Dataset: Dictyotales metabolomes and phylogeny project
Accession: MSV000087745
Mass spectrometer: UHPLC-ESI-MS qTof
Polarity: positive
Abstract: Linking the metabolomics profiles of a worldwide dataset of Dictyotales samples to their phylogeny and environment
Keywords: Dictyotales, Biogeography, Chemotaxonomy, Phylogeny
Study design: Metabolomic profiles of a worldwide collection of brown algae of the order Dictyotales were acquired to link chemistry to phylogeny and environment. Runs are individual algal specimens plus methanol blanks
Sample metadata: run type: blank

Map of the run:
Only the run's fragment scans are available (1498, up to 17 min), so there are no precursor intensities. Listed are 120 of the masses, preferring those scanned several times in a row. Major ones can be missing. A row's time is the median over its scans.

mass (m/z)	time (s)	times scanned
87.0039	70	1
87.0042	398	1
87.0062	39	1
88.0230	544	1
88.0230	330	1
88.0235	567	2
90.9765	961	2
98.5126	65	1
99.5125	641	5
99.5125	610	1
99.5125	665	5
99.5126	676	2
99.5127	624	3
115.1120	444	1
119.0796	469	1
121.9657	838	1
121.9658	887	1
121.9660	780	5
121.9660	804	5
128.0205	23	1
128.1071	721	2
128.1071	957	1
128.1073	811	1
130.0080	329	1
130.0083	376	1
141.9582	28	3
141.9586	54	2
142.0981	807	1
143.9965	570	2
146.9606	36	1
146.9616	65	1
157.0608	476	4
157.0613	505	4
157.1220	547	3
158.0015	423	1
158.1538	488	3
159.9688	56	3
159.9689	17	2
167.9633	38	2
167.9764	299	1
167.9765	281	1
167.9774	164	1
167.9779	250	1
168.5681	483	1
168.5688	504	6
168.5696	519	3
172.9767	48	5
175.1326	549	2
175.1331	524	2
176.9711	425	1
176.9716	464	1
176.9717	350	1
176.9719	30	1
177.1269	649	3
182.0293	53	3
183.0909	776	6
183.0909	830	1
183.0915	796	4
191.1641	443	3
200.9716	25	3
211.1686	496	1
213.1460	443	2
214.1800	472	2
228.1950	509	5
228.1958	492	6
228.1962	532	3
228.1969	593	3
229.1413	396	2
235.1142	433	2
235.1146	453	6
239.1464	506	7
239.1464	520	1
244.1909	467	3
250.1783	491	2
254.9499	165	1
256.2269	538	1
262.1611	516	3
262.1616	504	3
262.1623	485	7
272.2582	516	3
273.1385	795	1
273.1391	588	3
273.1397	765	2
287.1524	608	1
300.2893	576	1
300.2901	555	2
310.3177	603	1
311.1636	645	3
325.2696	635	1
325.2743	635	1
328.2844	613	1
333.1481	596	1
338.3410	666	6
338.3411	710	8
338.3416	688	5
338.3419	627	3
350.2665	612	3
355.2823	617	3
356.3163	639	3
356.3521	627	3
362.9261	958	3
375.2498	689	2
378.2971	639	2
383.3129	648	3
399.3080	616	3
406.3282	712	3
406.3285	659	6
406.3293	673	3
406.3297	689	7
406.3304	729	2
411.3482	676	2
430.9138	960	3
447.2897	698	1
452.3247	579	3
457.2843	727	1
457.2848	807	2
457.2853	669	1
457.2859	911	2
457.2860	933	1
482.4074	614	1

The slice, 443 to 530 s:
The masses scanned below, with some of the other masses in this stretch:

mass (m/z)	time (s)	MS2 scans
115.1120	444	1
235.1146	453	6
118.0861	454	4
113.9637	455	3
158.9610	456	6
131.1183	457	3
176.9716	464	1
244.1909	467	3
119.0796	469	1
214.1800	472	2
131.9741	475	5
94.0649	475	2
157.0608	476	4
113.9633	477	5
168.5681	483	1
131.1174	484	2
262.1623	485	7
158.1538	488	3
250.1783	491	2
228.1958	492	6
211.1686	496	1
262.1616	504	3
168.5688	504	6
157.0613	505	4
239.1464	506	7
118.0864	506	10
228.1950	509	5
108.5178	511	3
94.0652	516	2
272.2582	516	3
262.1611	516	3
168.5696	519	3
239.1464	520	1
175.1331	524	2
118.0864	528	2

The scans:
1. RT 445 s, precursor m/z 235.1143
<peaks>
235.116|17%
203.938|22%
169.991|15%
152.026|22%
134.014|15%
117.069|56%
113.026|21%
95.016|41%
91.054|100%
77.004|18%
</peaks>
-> Unknown.

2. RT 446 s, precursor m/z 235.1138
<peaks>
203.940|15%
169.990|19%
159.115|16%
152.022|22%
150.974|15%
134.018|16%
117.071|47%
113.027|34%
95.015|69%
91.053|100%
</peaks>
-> No confident match or formula.

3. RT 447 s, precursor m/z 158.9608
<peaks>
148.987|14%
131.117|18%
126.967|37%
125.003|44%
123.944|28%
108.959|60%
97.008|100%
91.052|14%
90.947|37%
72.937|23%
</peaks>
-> Likely inorganic or metal-containing ion. This scan alone may not settle the call. Confidence 0.78.

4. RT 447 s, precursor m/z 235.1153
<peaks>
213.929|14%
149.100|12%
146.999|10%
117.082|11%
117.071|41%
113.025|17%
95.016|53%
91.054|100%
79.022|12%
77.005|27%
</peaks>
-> Not annotated.

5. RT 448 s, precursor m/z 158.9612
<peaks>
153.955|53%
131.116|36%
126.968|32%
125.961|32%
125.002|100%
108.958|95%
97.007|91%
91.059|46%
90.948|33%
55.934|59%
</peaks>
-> Likely inorganic or metal-containing ion. This scan alone may not settle the call. Confidence 0.78.

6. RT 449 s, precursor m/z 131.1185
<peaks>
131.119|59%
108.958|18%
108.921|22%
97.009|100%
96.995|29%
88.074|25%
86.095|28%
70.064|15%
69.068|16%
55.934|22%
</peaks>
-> Unknown.

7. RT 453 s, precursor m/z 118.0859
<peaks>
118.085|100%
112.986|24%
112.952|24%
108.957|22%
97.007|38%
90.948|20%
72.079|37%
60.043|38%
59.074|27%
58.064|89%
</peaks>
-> The ion is C5H12NO2+.

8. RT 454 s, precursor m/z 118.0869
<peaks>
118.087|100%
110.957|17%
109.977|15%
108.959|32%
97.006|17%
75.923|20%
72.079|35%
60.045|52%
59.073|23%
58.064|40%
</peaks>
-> Unknown.

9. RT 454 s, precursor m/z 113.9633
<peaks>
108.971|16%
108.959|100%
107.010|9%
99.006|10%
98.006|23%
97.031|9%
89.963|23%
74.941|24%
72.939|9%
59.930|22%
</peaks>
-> Likely inorganic or metal-containing ion. Confidence 0.65.

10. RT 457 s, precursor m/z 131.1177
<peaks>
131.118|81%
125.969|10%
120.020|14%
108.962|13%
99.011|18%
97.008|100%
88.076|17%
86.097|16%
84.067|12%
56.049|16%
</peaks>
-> Likely formula C6H14N2O ([M+H]+, ion C6H15N2O+). Much of the strong signal is not assigned to this ion.

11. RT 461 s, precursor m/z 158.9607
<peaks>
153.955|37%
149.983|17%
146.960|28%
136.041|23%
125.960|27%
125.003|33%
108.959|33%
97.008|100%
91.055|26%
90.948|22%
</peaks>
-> Likely inorganic or metal-containing ion. This scan alone may not settle the call. Confidence 0.70.

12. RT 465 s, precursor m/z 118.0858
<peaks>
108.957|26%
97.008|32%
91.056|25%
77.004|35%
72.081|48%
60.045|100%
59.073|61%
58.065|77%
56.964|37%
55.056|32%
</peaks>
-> Neutral losses: CH2O2 to 72.081, C2H4O2 to 58.065. Tentative formulas, best first: C5H12NO2+, score 0.11.

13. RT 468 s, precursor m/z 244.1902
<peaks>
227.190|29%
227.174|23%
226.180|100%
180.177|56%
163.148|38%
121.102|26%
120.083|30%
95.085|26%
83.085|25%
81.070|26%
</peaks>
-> Likely formula C13H25NO3 ([M+H]+, ion C13H26NO3+). Confidence 0.88.
Structure candidates for C13H25NO3 [M+H]+, most likely first: N-Undecanoylglycine, CCCCCCCCCCC(=O)NCC(=O)O: 0.31; not listed: 0.69
Peak formulas, by exact mass: 81.070: C6H9+ (C7H17NO3 lost); 83.085: C6H11+ (C7H15NO3 lost); 95.085: C7H11+ (C6H15NO3 lost); 121.102: C9H13+; 163.148: C12H19+; 226.180: C13H24NO2+ (H2O lost)

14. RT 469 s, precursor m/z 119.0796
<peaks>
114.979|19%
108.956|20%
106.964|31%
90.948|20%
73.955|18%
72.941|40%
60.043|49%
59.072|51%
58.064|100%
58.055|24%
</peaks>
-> Not annotated.

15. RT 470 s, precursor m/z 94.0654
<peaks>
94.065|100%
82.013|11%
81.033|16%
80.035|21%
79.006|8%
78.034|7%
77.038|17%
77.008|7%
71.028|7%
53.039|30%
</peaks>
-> Tentative composition C6H8N+.

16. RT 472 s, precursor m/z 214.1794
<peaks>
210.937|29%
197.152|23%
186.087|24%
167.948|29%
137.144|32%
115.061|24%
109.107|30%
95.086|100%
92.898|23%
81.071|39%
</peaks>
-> The ion is C12H24NO2+. Much of the strong signal is not assigned to this ion.

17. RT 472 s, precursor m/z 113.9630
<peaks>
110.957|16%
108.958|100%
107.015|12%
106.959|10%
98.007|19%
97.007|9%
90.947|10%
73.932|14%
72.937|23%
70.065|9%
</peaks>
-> Likely inorganic or metal-containing ion. Confidence 0.80.

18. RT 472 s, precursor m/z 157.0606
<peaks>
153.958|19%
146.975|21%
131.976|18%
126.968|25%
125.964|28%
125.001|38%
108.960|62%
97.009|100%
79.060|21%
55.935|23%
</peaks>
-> Unknown.

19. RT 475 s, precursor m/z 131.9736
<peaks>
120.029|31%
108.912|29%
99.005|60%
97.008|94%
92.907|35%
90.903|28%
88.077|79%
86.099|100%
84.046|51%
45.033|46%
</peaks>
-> No confident match or formula.

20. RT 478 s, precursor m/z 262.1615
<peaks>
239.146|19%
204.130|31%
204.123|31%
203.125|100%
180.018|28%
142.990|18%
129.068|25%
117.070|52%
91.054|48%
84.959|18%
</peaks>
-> Unassigned.

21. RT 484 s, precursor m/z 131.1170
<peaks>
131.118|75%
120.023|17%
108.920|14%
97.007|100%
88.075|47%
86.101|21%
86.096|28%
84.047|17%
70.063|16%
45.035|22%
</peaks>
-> Tentative composition C6H15N2O+. This scan alone may not settle the call. Much of the strong signal is not assigned to this ion.

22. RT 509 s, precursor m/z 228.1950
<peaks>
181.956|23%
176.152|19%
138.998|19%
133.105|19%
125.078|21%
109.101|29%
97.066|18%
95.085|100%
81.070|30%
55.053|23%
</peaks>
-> The ion is C13H26NO2+. Much of the strong signal is not assigned to this ion.

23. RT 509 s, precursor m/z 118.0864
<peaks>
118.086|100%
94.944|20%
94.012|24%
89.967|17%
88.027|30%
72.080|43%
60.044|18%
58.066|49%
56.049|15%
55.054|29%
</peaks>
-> Tentative composition C5H12NO2+.

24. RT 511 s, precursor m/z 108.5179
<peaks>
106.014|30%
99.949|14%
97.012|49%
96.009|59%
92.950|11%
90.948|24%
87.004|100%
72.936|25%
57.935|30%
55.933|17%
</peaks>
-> No confident match or formula.

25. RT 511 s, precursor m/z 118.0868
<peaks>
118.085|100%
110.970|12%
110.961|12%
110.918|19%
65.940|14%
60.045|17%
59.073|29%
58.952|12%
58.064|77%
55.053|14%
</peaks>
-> The ion is C5H12NO2+. This scan alone may not settle the call.

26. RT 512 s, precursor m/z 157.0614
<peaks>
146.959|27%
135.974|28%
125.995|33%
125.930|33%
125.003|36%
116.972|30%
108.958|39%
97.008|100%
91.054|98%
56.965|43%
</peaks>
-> Not annotated.

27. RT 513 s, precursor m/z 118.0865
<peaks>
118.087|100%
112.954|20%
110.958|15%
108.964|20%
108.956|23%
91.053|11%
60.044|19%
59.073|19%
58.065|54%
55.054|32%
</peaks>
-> The ion is C5H12NO2+.

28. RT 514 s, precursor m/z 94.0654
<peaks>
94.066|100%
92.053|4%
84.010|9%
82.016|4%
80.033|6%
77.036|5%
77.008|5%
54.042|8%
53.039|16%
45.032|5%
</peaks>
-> Tentative composition C6H8N+.

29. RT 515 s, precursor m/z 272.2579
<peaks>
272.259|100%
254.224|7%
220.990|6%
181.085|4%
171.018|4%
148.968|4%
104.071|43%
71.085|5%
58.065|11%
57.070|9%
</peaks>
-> Likely formula C16H33NO2 ([M+H]+, ion C16H34NO2+). Confidence 0.92. Likely class: Carboxylic acids and derivatives.
Structure candidates, most likely first: 2-(Dodecyldimethylammonio)acetate, CCCCCCCCCCCC[N+](C)(C)CC(=O)[O-] as [M+H]+: 0.50; Dodecyl methacrylate, C=C(C)C(=O)OCCCCCCCCCCCC as [M+NH4]+: 0.05; not listed: 0.45
Peak formulas, by exact mass: 57.070: C4H9+; 58.065: C3H8N+; 71.085: C5H11+; 104.071: C4H10NO2+ (C12H24 lost); 272.259: C16H34NO2+ (precursor)

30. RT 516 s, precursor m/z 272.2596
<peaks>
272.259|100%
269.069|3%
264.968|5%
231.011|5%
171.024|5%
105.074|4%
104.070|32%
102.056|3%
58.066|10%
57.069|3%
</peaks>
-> Likely formula C16H33NO2 ([M+H]+, ion C16H34NO2+). This scan alone may not settle the call. Confidence 0.85.
Structure candidates, most likely first: 2-(Dodecyldimethylammonio)acetate, CCCCCCCCCCCC[N+](C)(C)CC(=O)[O-] as [M+H]+: 0.45; Dodecyl methacrylate, C=C(C)C(=O)OCCCCCCCCCCCC as [M+NH4]+: 0.04; not listed: 0.51
Peak formulas, by exact mass: 58.066: C3H8N+; 102.056: C4H8NO2+ (C12H26 lost); 104.070: C4H10NO2+ (C12H24 lost); 272.259: C16H34NO2+ (precursor)

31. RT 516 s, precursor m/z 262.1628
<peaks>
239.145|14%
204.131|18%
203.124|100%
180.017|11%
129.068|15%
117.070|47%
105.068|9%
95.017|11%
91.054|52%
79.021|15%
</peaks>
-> No confident match or formula.

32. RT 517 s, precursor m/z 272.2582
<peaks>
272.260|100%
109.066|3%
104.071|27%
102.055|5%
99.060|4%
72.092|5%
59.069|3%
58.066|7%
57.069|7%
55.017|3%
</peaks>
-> Tentative formulas, best first: C16H34NO2+, score 0.47.

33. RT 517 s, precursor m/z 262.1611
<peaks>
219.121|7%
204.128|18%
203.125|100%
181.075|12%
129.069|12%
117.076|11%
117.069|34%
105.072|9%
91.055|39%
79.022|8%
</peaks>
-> Unassigned.

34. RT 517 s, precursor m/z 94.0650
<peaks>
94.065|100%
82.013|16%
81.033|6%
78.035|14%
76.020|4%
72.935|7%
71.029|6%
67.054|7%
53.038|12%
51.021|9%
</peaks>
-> The ion is C6H8N+.

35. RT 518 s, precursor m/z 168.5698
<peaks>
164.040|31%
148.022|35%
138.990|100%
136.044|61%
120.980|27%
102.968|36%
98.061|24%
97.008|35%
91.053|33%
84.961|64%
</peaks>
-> Not annotated.

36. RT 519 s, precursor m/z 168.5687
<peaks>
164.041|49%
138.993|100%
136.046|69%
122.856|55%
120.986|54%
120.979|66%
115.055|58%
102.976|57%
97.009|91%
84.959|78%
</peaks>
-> Unassigned.

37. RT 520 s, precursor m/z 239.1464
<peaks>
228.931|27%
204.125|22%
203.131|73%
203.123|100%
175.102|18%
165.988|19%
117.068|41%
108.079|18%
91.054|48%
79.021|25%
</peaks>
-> Unassigned.

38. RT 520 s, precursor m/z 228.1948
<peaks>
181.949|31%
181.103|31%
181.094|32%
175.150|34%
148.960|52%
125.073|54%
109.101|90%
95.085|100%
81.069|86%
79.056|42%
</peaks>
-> Tentative composition C13H26NO2+. Much of the strong signal is not assigned to this ion.

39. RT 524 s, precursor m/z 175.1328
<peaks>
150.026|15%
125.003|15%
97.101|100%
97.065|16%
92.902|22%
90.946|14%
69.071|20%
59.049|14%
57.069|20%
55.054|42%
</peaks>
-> The ion is C9H19O3+. Confidence 0.97.
Peak formulas, by exact mass: 55.054: C4H7+ (C5H12O3 lost); 57.069: C4H9+ (C5H10O3 lost); 59.049: C3H7O+ (C6H12O2 lost); 97.065: C6H9O+; 97.101: C7H13+ (C2H6O3 lost)

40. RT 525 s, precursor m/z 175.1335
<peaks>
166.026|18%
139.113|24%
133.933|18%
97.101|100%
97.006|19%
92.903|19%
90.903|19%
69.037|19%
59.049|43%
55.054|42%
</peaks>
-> The ion is C9H19O3+. This scan alone may not settle the call. Much of the strong signal is not assigned to this ion.

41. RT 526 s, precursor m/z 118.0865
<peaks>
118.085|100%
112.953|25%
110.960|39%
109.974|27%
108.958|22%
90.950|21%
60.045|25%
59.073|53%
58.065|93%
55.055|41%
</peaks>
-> The ion is C5H12NO2+.

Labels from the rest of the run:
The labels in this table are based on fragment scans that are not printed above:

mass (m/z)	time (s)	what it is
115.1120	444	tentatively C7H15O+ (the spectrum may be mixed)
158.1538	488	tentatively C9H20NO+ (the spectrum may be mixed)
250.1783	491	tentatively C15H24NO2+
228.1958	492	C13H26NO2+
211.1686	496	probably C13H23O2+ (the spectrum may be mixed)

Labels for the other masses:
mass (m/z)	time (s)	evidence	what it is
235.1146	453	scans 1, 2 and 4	unlabelled
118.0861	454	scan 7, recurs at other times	probably C5H12NO2+ (perhaps background, or a peak's tail)
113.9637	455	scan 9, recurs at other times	probably an inorganic or metal-containing ion (perhaps background, or a peak's tail)
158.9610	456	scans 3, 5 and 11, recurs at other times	probably an inorganic or metal-containing ion (perhaps background, or a peak's tail)
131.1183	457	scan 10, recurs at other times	probably C6H14N2O [M+H]+ (the spectrum may be mixed) (perhaps background, or a peak's tail)
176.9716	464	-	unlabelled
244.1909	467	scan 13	probably C13H25NO3 [M+H]+
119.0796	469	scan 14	unlabelled
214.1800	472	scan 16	probably C12H24NO2+ (the spectrum may be mixed)
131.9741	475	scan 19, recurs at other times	unlabelled (perhaps background, or a peak's tail)
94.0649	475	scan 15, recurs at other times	tentatively C6H8N+ (perhaps background, or a peak's tail)
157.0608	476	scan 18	unlabelled
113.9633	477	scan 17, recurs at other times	probably an inorganic or metal-containing ion (perhaps background, or a peak's tail)
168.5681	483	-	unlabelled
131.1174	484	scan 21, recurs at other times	tentatively C6H15N2O+ (the spectrum may be mixed) (perhaps background, or a peak's tail)
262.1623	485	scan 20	unlabelled
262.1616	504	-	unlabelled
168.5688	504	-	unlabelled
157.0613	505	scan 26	unlabelled
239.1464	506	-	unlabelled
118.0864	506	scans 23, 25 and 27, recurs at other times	tentatively C5H12NO2+ (perhaps background, or a peak's tail)
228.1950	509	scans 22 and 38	probably C13H26NO2+ (the spectrum may be mixed)
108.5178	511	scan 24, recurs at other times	unlabelled (perhaps background, or a peak's tail)
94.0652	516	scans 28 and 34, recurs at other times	tentatively C6H8N+ (perhaps background, or a peak's tail)
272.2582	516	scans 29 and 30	probably C16H33NO2 [M+H]+
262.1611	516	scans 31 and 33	unlabelled
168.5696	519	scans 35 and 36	unlabelled
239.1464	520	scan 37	unlabelled
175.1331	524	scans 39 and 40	C9H19O3+
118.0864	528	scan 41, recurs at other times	probably C5H12NO2+ (perhaps background, or a peak's tail)